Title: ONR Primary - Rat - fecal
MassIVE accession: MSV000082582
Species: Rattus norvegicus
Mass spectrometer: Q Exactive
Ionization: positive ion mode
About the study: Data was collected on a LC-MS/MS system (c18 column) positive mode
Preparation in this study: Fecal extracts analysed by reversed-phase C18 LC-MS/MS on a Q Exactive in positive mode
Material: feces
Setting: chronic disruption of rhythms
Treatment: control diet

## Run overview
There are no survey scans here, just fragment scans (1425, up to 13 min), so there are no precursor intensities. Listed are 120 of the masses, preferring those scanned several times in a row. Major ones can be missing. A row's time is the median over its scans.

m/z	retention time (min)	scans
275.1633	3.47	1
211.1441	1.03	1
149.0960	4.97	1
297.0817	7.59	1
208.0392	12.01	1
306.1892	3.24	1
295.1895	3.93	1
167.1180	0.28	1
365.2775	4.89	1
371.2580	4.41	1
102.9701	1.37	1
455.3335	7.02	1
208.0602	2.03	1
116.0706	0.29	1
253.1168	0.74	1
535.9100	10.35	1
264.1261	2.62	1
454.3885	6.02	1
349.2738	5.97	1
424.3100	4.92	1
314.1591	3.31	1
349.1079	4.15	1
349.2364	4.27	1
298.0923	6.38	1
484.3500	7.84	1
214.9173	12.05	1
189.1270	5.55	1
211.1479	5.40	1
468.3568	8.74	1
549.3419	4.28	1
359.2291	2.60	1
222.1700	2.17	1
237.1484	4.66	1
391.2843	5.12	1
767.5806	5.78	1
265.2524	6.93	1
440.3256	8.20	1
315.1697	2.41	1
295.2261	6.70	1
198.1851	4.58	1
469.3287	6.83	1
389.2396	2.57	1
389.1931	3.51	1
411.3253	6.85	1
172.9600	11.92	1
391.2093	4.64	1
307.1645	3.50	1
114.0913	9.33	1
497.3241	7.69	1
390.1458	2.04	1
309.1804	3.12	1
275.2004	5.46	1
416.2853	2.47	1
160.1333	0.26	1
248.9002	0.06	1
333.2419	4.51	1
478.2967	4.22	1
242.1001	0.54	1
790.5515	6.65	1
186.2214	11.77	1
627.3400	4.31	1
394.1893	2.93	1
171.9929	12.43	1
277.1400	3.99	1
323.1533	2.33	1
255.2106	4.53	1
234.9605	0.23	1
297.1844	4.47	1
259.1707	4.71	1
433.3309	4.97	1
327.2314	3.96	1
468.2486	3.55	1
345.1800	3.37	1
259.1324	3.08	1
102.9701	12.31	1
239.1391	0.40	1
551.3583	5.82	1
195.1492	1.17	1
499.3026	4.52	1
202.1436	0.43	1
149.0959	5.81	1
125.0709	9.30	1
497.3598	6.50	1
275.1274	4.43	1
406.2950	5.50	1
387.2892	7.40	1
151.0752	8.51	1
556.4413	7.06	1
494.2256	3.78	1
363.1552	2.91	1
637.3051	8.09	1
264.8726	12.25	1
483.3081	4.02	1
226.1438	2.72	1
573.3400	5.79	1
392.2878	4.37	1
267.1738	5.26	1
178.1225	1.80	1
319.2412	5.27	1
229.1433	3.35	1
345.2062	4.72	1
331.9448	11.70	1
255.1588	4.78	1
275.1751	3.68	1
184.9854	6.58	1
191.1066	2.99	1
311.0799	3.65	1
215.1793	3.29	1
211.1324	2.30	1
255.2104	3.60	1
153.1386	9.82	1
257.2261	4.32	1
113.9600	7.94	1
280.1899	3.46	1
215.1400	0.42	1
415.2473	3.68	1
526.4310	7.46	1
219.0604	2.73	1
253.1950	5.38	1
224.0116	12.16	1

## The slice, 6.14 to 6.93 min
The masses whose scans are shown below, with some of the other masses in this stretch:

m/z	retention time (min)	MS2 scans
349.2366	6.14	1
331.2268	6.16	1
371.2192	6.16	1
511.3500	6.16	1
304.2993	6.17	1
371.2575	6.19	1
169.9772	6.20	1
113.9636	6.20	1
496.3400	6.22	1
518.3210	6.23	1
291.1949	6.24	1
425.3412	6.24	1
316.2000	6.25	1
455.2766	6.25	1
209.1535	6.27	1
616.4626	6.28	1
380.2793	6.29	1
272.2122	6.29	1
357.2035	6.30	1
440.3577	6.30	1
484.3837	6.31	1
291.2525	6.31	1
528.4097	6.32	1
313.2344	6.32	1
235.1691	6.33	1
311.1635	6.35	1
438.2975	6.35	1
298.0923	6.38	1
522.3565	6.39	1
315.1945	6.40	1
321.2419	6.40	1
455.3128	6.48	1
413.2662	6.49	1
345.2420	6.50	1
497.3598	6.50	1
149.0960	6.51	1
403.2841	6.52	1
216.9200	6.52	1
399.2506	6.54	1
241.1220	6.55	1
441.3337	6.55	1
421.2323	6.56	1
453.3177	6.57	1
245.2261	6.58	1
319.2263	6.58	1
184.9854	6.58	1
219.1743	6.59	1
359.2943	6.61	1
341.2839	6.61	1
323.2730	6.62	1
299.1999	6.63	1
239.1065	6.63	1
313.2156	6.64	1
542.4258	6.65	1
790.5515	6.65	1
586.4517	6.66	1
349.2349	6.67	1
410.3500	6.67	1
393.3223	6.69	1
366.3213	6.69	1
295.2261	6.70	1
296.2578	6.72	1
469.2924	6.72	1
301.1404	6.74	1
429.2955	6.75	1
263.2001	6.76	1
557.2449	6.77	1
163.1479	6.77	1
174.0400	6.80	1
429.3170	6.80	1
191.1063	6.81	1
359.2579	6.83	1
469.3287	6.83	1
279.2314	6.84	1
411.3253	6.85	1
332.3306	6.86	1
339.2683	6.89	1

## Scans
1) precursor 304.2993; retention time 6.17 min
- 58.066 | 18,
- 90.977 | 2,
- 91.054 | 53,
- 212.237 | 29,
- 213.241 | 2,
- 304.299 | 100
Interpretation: Ion formula C21H38N+; adduct and structure open. Class: Benzene and substituted derivatives.
Peaks:
  304.299 precursor
  212.237 C14H30N+
  91.054 C7H7+
  58.066 C3H8N+

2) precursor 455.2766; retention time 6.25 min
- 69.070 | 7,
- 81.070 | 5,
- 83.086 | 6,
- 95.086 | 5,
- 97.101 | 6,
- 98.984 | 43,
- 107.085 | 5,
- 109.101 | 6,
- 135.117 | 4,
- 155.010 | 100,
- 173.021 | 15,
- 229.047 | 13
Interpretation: Ion C21H44O8P+, likely [M+H]+ of C21H43O8P; structure open. Class: Glycerophospholipids.
Peaks:
  229.047 C6H14O7P+
  173.021 C3H10O6P+
  155.010 C3H8O5P+
  135.117 C10H15+
  109.101 C8H13+
  107.085 C8H11+
  98.984 H4O4P+
  97.101 C7H13+
  95.086 C7H11+
  83.086 C6H11+
  81.070 C6H9+
  69.070 C5H9+

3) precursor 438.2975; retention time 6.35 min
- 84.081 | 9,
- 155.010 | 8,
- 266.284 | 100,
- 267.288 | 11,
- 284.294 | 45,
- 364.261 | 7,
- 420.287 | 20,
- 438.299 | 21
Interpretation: Lipid LPE O-16:1 (C21H44NO6P, [M+H]+), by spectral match.
Peaks:
  438.299 precursor
  420.287 C21H43NO5P+
  364.261 C18H39NO4P+
  284.294 C18H38NO+
  266.284 C18H36N+
  155.010 C3H8O5P+
  84.081 C5H10N+

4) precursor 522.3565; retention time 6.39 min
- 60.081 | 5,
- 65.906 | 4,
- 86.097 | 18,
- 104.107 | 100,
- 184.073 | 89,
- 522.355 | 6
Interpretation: Level 3: LPC 18:1 | C26H52NO7P | [M+H]+. The chain is known only by its carbons and double bonds.
Peaks:
  522.355 precursor
  184.073 C5H15NO4P+
  104.107 C5H14NO+
  86.097 C5H12N+
  60.081 C3H10N+

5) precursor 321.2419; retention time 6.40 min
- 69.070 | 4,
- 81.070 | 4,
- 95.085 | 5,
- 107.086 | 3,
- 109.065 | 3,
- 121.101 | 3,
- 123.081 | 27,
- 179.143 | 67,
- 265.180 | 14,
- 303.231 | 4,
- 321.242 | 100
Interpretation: Ion formula C20H33O3+; adduct and structure open.
Peaks:
  321.242 precursor
  303.231 C20H31O2+
  265.180 C16H25O3+
  179.143 C12H19O+
  123.081 C8H11O+
  121.101 C9H13+
  109.065 C7H9O+
  107.086 C8H11+
  95.085 C7H11+
  81.070 C6H9+
  69.070 C5H9+

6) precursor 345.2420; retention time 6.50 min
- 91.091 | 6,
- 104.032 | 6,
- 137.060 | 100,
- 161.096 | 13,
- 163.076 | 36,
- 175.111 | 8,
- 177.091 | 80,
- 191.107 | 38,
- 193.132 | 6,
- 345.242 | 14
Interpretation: Ion formula C22H33O3+; adduct and structure open.
Peaks:
  345.242 precursor
  191.107 C12H15O2+
  177.091 C11H13O2+
  175.111 C12H15O+
  163.076 C10H11O2+
  161.096 C11H13O+
  137.060 C8H9O2+

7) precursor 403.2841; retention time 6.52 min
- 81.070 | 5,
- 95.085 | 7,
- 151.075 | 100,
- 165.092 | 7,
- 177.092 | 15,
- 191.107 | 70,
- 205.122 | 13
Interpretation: Ion formula C25H39O4+; adduct and structure open.
Peaks:
  205.122 C13H17O2+
  191.107 C12H15O2+
  177.092 C11H13O2+
  165.092 C10H13O2+
  151.075 C9H11O2+
  95.085 C7H11+
  81.070 C6H9+

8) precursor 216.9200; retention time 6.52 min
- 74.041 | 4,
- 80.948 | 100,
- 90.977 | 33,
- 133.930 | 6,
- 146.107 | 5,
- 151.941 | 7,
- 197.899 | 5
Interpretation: Likely inorganic or metal-containing ion.

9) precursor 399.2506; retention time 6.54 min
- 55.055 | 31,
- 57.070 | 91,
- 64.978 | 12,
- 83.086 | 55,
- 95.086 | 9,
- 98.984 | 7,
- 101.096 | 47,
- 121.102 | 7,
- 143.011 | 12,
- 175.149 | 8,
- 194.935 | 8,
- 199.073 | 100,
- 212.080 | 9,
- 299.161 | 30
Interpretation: Ion formula C18H40O7P+; adduct and structure open. Class: Organic phosphoric acids and derivatives.
Peaks:
  299.161 C12H28O6P+
  199.073 C6H16O5P+
  175.149 C13H19+
  143.011 C2H8O5P+
  121.102 C9H13+
  101.096 C6H13O+
  98.984 H4O4P+
  95.086 C7H11+
  83.086 C6H11+
  57.070 C4H9+
  55.055 C4H7+

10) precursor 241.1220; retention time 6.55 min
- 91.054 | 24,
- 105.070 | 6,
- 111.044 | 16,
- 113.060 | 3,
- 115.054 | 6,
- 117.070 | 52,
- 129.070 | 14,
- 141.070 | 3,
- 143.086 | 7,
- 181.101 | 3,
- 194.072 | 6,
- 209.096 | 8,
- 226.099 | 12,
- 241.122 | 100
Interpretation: Ion formula C16H17O2+; adduct and structure open.
Peaks:
  241.122 precursor
  226.099 C15H14O2+•
  209.096 C15H13O+
  194.072 C14H10O+•
  181.101 C14H13+
  143.086 C11H11+
  141.070 C11H9+
  129.070 C10H9+
  117.070 C9H9+
  115.054 C9H7+
  113.060 C6H9O2+
  111.044 C6H7O2+
  105.070 C8H9+
  91.054 C7H7+

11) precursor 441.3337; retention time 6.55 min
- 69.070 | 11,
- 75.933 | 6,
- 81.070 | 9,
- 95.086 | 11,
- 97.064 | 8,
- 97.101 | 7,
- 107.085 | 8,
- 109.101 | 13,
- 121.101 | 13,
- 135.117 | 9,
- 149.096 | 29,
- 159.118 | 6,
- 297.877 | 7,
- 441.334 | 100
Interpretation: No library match. Tentative formulas, best first: C24H45N2O5+ 0.10. By mass alone: 149.096 C10H13O+, 135.117 C10H15+, 121.101 C9H13+, 109.101 C8H13+, 107.085 C8H11+, 97.101 C7H13+, 95.086 C7H11+, 81.070 C6H9+, 69.070 C5H9+.

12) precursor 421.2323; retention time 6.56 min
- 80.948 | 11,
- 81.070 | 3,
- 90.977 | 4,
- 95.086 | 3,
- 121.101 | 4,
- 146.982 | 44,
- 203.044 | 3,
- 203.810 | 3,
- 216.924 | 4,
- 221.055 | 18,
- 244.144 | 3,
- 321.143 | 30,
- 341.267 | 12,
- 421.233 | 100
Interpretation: [M+Na]+ of C18H39O7P: Tri(butoxyethyl)phosphate, CCCCOCCOP(=O)(OCCOCCCC)OCCOCCCC, or an isomer much like it. Class: Organic phosphoric acids and derivatives.
Chance of each structure for C18H39O7P [M+Na]+:
  0.43 Tri(butoxyethyl)phosphate, CCCCOCCOP(=O)(OCCOCCCC)OCCOCCCC
  0.57 something else
Peaks:
  421.233 precursor
  341.267 C18H38NaO4+
  321.143 C12H27NaO6P+
  221.055 C6H15NaO5P+
  203.044 C6H13NaO4P+
  146.982 C2H5NaO4P+
  121.101 C9H13+
  95.086 C7H11+
  81.070 C6H9+

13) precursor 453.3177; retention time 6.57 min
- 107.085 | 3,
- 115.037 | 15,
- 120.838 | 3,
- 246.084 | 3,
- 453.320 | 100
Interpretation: Ion formula C24H46NaO6+; adduct and structure open.
Chance of each structure for C24H46O6 [M+Na]+:
  0.30 Sorbitan stearate, CCCCCCCCCCCCCCCCCC(=O)OCC(O)C1OCC(O)C1O
  0.70 something else
Peaks:
  453.320 precursor
  115.037 C3H8NaO3+
  107.085 C8H11+

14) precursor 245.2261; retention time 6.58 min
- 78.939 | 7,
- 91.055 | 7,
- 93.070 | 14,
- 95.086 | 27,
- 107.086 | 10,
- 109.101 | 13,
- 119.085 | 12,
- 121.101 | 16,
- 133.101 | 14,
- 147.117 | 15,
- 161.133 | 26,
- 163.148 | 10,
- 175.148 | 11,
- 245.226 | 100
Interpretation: Ion formula C18H29+; adduct and structure open.
Peaks:
  245.226 precursor
  175.148 C13H19+
  163.148 C12H19+
  161.133 C12H17+
  147.117 C11H15+
  133.101 C10H13+
  121.101 C9H13+
  119.085 C9H11+
  109.101 C8H13+
  107.086 C8H11+
  95.086 C7H11+
  93.070 C7H9+
  91.055 C7H7+

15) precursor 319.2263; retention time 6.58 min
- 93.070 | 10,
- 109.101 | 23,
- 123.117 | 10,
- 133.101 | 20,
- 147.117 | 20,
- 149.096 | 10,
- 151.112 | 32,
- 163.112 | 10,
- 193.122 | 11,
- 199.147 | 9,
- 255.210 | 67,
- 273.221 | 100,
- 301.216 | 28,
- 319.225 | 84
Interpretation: Ion C20H31O3+, likely [M+H]+ of C20H30O3; structure open. Class: Prenol lipids.
Chance of each structure:
  0.12 Isosteviol, CC12CCC3C(CCC4C(C)(C(=O)O)CCCC34C)(CC1=O)C2 as [M+H]+
  0.09 Steviol, C=C1CC23CCC4C(C)(C(=O)O)CCCC4(C)C2CCC1(O)C3 as [M+H]+
  0.07 C=C1CCC2C(C)(C(=O)O)CCCC2(C)C1CCC(=CCO)CO as [M+H-H2O]+
  0.05 CC(C)C1=CC2(O)CCC3C(C)(C)CCCC34C(=O)OC24CC1 as [M+H]+
  0.67 something else
Peaks:
  319.225 precursor
  301.216 C20H29O2+
  273.221 C19H29O+
  255.210 C19H27+
  199.147 C15H19+
  193.122 C12H17O2+
  163.112 C11H15O+
  151.112 C10H15O+
  149.096 C10H13O+
  147.117 C11H15+
  133.101 C10H13+
  123.117 C9H15+
  109.101 C8H13+
  93.070 C7H9+

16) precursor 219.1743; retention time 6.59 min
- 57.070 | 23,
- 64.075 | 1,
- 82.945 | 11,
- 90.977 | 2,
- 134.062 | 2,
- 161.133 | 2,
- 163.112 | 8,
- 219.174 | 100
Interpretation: Ion C15H23O+, likely [M+H]+ of C15H22O; structure open.
Chance of each structure:
  0.37 3,5-Di-tert-butylbenzaldehyde, CC(C)(C)c1cc(C=O)cc(C(C)(C)C)c1 as [M+H]+
  0.05 3,5-Di-tert-butyl-4-hydroxybenzyl alcohol, CC(C)(C)c1cc(CO)cc(C(C)(C)C)c1O as [M+H-H2O]+
  0.58 something else
Peaks:
  219.174 precursor
  163.112 C11H15O+
  161.133 C12H17+
  57.070 C4H9+

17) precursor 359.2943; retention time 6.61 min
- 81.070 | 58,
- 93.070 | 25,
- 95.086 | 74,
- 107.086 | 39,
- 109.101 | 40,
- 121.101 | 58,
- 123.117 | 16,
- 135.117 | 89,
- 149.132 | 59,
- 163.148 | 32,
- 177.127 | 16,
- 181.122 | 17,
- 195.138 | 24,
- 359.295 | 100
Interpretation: Neutral formula C24H40O3 ([M+H-H2O]+); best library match Lithocholic acid, SMILES CC(CCC(=O)O)C1CCC2C3CCC4CC(O)CCC4(C)C3CCC12C. A positional isomer or stereoisomer could give the same spectrum.
Peaks:
  359.295 precursor
  195.138 C12H19O2+
  181.122 C11H17O2+
  177.127 C12H17O+
  163.148 C12H19+
  149.132 C11H17+
  135.117 C10H15+
  123.117 C9H15+
  121.101 C9H13+
  109.101 C8H13+
  107.086 C8H11+
  95.086 C7H11+
  93.070 C7H9+
  81.070 C6H9+

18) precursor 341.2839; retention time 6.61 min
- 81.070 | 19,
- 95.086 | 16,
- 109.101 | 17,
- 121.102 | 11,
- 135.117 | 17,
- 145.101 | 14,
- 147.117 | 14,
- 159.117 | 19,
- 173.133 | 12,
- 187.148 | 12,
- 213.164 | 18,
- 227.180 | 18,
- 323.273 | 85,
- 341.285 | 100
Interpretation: Ion formula C24H37O+; adduct and structure open.
Chance of each structure:
  0.04 CC(CCC=O)C1CCC2C3CCC4CC(O)CCC4(C)C3=CCC12C as [M+H-H2O]+
  0.03 CC(=O)CCCC1CCC2C3CC=C4CC(O)CCC4(C)C3CCC12C as [M+H-H2O]+
  0.03 Lithocholic acid, CC(CCC(=O)O)C1CCC2C3CCC4CC(O)CCC4(C)C3CCC12C as [M+H-2H2O]+
  0.90 something else
Peaks:
  341.285 precursor
  323.273 C24H35+
  227.180 C17H23+
  213.164 C16H21+
  187.148 C14H19+
  173.133 C13H17+
  159.117 C12H15+
  147.117 C11H15+
  145.101 C11H13+
  135.117 C10H15+
  121.102 C9H13+
  109.101 C8H13+
  95.086 C7H11+
  81.070 C6H9+

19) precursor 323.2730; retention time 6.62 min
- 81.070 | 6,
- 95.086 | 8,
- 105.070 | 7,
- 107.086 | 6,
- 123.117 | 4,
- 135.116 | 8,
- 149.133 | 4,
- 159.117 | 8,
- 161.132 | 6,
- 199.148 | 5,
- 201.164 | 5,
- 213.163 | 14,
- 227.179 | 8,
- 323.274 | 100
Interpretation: Ion formula C24H35+; adduct and structure open.
Peaks:
  323.274 precursor
  227.179 C17H23+
  213.163 C16H21+
  201.164 C15H21+
  199.148 C15H19+
  161.132 C12H17+
  159.117 C12H15+
  149.133 C11H17+
  135.116 C10H15+
  123.117 C9H15+
  107.086 C8H11+
  105.070 C8H9+
  95.086 C7H11+
  81.070 C6H9+

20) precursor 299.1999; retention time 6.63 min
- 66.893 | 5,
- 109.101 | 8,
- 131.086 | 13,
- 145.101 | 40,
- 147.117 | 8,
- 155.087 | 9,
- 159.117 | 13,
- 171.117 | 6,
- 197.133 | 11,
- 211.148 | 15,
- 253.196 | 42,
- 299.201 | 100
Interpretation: Ion formula C20H27O2+; adduct and structure open. Class: Prenol lipids.
Peaks:
  299.201 precursor
  253.196 C19H25+
  211.148 C16H19+
  197.133 C15H17+
  171.117 C13H15+
  159.117 C12H15+
  155.087 C12H11+
  147.117 C11H15+
  145.101 C11H13+
  131.086 C10H11+
  109.101 C8H13+

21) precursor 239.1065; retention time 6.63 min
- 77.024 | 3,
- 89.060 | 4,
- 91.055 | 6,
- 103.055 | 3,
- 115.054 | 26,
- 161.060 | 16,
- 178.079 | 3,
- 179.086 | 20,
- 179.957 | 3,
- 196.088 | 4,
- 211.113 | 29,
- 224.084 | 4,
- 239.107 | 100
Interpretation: Ion formula C16H15O2+; adduct and structure open.
Peaks:
  239.107 precursor
  224.084 C15H12O2+•
  211.113 C15H15O+
  196.088 C14H12O+•
  179.086 C14H11+
  161.060 C10H9O2+
  115.054 C9H7+
  103.055 C8H7+
  91.055 C7H7+

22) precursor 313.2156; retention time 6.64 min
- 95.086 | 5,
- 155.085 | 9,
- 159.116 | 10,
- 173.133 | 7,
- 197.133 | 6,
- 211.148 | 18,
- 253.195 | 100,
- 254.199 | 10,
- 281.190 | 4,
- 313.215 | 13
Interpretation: Ion formula C21H29O2+; adduct and structure open. Class: Prenol lipids.
Peaks:
  313.215 precursor
  281.190 C20H25O+
  253.195 C19H25+
  211.148 C16H19+
  197.133 C15H17+
  173.133 C13H17+
  159.116 C12H15+
  155.085 C12H11+
  95.086 C7H11+

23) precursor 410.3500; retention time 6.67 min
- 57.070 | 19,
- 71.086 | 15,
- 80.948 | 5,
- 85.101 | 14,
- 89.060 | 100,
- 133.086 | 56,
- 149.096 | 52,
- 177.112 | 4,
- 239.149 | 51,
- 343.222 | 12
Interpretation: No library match. No confident formula. By mass alone: 149.096 C10H13O+, 133.086 C6H13O3+, 89.060 C4H9O2+, 85.101 C6H13+, 71.086 C5H11+, 57.070 C4H9+. Possible markers: 133.086 (polyethylene glycol unit), 89.060 (polyethylene glycol unit).

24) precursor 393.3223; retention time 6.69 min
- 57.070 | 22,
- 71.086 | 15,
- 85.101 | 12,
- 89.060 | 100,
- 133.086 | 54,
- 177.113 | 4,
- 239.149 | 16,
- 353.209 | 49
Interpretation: [M+H]+ of C21H44O6; a weak lead is 2-[2-[2-[2-(2-undecoxyethoxy)ethoxy]ethoxy]ethoxy]ethanol, CCCCCCCCCCCOCCOCCOCCOCCOCCO or something close to it. Class: Organooxygen compounds.
Peaks:
  239.149 C10H23O6+
  85.101 C6H13+
  71.086 C5H11+
  57.070 C4H9+

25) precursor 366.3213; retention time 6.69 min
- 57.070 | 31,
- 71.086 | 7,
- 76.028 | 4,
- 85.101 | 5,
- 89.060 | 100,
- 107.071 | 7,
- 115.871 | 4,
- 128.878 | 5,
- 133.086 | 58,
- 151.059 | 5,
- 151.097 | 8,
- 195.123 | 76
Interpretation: [M+NH4]+ of C19H40O5; a weak lead is 2-[2-[2-(2-undecoxyethoxy)ethoxy]ethoxy]ethanol, CCCCCCCCCCCOCCOCCOCCOCCO or something close to it. Class: Organooxygen compounds.
Peaks:
  195.123 C8H19O5+
  151.097 C6H15O4+
  151.059 C5H11O5+
  107.071 C4H11O3+
  85.101 C6H13+
  71.086 C5H11+
  57.070 C4H9+

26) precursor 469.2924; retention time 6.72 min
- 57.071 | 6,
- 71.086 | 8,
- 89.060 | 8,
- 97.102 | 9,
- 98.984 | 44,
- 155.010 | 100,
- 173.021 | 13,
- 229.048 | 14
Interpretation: [M+H]+ of LPG O-16:1, C22H45O8P.
Peaks:
  229.048 C6H14O7P+
  173.021 C3H10O6P+
  155.010 C3H8O5P+
  98.984 H4O4P+
  97.102 C7H13+
  89.060 C4H9O2+
  71.086 C5H11+
  57.071 C4H9+

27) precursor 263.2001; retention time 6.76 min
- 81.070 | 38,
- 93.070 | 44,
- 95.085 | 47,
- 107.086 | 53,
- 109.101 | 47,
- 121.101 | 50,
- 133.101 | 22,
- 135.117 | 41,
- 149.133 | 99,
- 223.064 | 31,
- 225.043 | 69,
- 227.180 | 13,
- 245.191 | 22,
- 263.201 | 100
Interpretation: Ion formula C17H27O2+; adduct and structure open.
Peaks:
  263.201 precursor
  245.191 C17H25O+
  227.180 C17H23+
  149.133 C11H17+
  135.117 C10H15+
  133.101 C10H13+
  121.101 C9H13+
  109.101 C8H13+
  107.086 C8H11+
  95.085 C7H11+
  93.070 C7H9+
  81.070 C6H9+

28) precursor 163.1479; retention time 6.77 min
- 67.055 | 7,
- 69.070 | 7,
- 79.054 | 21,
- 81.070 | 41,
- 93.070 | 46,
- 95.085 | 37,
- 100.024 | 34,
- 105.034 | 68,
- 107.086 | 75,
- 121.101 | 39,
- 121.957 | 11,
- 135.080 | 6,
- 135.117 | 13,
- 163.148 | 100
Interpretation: Ion formula C12H19+; adduct and structure open.
Peaks:
  163.148 precursor
  135.117 C10H15+
  121.101 C9H13+
  107.086 C8H11+
  95.085 C7H11+
  93.070 C7H9+
  81.070 C6H9+
  79.054 C6H7+
  69.070 C5H9+
  67.055 C5H7+

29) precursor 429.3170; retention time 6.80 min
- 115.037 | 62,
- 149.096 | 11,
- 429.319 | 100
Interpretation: Ion C22H46NaO6+, likely [M+Na]+ of C22H46O6; structure open.
Peaks:
  429.319 precursor
  149.096 C10H13O+
  115.037 C3H8NaO3+

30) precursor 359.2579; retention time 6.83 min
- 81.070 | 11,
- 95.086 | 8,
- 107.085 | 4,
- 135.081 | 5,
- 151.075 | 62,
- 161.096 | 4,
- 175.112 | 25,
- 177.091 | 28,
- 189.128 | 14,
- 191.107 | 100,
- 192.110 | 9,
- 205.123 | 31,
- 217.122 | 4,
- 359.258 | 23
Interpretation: Ion formula C23H35O3+; adduct and structure open.
Peaks:
  359.258 precursor
  217.122 C14H17O2+
  205.123 C13H17O2+
  191.107 C12H15O2+
  189.128 C13H17O+
  177.091 C11H13O2+
  175.112 C12H15O+
  161.096 C11H13O+
  151.075 C9H11O2+
  135.081 C9H11O+
  107.085 C8H11+
  95.086 C7H11+
  81.070 C6H9+

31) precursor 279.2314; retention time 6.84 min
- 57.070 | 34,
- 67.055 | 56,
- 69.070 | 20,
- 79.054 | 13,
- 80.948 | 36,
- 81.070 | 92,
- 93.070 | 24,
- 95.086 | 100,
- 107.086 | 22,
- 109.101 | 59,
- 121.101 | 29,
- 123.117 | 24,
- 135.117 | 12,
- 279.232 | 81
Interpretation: Ion formula C18H31O2+; adduct and structure open. Class: Fatty Acyls.
Peaks:
  279.232 precursor
  135.117 C10H15+
  123.117 C9H15+
  121.101 C9H13+
  109.101 C8H13+
  107.086 C8H11+
  95.086 C7H11+
  93.070 C7H9+
  81.070 C6H9+
  79.054 C6H7+
  69.070 C5H9+
  67.055 C5H7+
  57.070 C4H9+

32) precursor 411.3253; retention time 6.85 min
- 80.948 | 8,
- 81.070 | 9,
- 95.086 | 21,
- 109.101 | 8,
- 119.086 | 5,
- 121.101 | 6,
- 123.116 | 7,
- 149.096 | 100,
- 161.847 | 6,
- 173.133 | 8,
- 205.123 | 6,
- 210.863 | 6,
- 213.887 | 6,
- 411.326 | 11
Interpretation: Ion formula C28H43O2+; adduct and structure open.
Peaks:
  411.326 precursor
  205.123 C13H17O2+
  173.133 C13H17+
  149.096 C10H13O+
  123.116 C9H15+
  121.101 C9H13+
  119.086 C9H11+
  109.101 C8H13+
  95.086 C7H11+
  81.070 C6H9+

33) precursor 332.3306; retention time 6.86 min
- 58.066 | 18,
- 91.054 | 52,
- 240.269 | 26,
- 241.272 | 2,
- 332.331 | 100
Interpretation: [M]+ of C23H42N: Benzyl-dimethyl-tetradecylammonium, CCCCCCCCCCCCCC[N+](C)(C)Cc1ccccc1, or an isomer much like it. Class: Benzene and substituted derivatives.
Peaks:
  332.331 precursor
  240.269 C16H34N+
  91.054 C7H7+
  58.066 C3H8N+

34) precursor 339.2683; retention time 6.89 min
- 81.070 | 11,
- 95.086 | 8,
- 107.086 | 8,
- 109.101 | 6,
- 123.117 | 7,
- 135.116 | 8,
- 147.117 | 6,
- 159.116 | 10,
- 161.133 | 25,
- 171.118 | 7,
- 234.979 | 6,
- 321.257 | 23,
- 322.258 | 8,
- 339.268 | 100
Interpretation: Ion formula C24H35O+; adduct and structure open.
Peaks:
  339.268 precursor
  321.257 C24H33+
  161.133 C12H17+
  159.116 C12H15+
  147.117 C11H15+
  135.116 C10H15+
  123.117 C9H15+
  109.101 C8H13+
  107.086 C8H11+
  95.086 C7H11+
  81.070 C6H9+

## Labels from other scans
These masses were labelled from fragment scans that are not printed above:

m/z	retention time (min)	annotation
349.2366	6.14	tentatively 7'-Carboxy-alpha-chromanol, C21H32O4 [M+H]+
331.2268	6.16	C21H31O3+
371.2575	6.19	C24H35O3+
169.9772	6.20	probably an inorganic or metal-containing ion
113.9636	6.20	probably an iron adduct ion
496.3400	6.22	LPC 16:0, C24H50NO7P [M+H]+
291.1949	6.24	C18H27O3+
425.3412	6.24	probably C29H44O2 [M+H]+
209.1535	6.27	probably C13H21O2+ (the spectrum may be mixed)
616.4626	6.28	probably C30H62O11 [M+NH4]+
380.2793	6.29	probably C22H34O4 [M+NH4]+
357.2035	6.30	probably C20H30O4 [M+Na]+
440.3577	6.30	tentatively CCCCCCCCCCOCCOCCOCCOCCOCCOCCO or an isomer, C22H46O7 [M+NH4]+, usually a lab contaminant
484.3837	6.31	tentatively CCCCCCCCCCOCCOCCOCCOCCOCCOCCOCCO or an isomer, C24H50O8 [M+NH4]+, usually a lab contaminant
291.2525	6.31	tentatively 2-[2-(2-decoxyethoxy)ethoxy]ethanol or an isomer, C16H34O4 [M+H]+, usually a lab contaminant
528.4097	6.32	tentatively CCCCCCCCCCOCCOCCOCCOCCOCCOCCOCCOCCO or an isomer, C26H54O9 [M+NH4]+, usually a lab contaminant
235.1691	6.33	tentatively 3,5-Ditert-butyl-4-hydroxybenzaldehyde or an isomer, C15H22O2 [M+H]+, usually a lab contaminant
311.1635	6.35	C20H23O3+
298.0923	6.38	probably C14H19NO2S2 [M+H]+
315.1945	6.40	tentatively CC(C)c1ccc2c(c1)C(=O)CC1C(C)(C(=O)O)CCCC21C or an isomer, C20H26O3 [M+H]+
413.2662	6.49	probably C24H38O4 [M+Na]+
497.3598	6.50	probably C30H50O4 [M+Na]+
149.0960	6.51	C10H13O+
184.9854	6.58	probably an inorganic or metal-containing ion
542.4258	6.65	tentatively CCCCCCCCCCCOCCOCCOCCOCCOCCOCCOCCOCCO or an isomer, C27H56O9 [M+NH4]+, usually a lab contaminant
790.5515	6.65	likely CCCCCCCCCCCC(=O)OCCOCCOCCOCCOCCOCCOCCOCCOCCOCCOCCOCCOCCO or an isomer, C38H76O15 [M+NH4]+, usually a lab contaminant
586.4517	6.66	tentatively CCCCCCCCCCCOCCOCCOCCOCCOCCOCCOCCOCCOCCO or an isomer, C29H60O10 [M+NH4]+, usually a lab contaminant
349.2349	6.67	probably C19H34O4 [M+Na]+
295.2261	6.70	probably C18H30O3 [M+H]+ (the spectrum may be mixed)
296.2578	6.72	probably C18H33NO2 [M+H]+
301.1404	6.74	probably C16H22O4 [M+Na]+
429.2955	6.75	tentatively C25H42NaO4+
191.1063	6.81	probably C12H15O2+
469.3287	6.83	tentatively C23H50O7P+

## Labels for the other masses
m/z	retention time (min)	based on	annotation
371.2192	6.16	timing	probably [M+Na]+ of the molecule that gives 349.2366 (tentatively 7'-Carboxy-alpha-chromanol)
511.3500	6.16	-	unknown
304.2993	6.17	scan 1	C21H38N+
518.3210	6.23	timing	probably [M+Na]+ of the molecule that gives 496.3400 (LPC 16:0)
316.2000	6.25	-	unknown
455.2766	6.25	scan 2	probably C21H43O8P [M+H]+
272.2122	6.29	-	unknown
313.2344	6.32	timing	probably [M+Na]+ of the molecule that gives 291.2525 (tentatively 2-[2-(2-decoxyethoxy)ethoxy]ethanol or an isomer), usually a lab contaminant
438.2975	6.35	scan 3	putatively LPE O-16:1, C21H44NO6P [M+H]+
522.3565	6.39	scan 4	LPC 18:1, C26H52NO7P [M+H]+
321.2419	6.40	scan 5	C20H33O3+
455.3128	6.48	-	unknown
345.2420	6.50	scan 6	C22H33O3+
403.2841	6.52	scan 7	C25H39O4+
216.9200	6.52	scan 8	probably an inorganic or metal-containing ion
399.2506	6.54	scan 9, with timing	probably [M+H]+ of the molecule that gives 421.2323 (Tri(butoxyethyl)phosphate or an isomer), usually a lab contaminant
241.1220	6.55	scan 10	C16H17O2+
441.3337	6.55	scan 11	unknown
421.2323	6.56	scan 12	Tri(butoxyethyl)phosphate or an isomer, C18H39O7P [M+Na]+, usually a lab contaminant
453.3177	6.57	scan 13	C24H46NaO6+
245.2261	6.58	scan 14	C18H29+
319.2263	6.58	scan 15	probably C20H30O3 [M+H]+
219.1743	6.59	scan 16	probably C15H22O [M+H]+
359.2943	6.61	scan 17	putatively Lithocholic acid, C24H40O3 [M+H-H2O]+
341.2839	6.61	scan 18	C24H37O+
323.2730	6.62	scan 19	C24H35+
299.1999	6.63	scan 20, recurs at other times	C20H27O2+ (perhaps background, or a peak's tail)
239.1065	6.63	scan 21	C16H15O2+
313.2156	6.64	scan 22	C21H29O2+
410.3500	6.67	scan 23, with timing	probably [M+NH4]+ of the molecule that gives 393.3223 (C21H44O6), usually a lab contaminant
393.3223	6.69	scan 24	tentatively 2-[2-[2-[2-(2-undecoxyethoxy)ethoxy]ethoxy]ethoxy]ethanol or an isomer, C21H44O6 [M+H]+, usually a lab contaminant
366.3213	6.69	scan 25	tentatively 2-[2-[2-(2-undecoxyethoxy)ethoxy]ethoxy]ethanol or an isomer, C19H40O5 [M+NH4]+, usually a lab contaminant
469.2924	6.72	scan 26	LPG O-16:1, C22H45O8P [M+H]+
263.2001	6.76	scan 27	C17H27O2+
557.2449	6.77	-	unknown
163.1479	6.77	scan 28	C12H19+
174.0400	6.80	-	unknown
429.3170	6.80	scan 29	probably C22H46O6 [M+Na]+
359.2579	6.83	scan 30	C23H35O3+
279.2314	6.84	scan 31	C18H31O2+
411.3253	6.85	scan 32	C28H43O2+
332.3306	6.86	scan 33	Benzyl-dimethyl-tetradecylammonium or an isomer, C23H42N [M]+, usually a lab contaminant
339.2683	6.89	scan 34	C24H35O+

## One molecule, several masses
- At 6.14 min, 2 masses probably come from one molecule, tentatively 7'-Carboxy-alpha-chromanol (C21H32O4): 349.2366 [M+H]+ and 371.2192 [M+Na]+.
- At 6.22 min, 2 masses probably come from one molecule, LPC 16:0 (C24H50NO7P): 496.3400 [M+H]+ and 518.3210 [M+Na]+.
- At 6.31 min, 2 masses probably come from one molecule, tentatively 2-[2-(2-decoxyethoxy)ethoxy]ethanol or an isomer (C16H34O4), usually a lab contaminant: 291.2525 [M+H]+ and 313.2344 [M+Na]+.
- At 6.56 min, 2 masses probably come from one molecule, Tri(butoxyethyl)phosphate or an isomer (C18H39O7P), usually a lab contaminant: 421.2323 [M+Na]+ and 399.2506 [M+H]+.
- At 6.69 min, 2 masses probably come from one molecule, tentatively 2-[2-[2-[2-(2-undecoxyethoxy)ethoxy]ethoxy]ethoxy]ethanol or an isomer (C21H44O6), usually a lab contaminant: 393.3223 [M+H]+ and 410.3500 [M+NH4]+.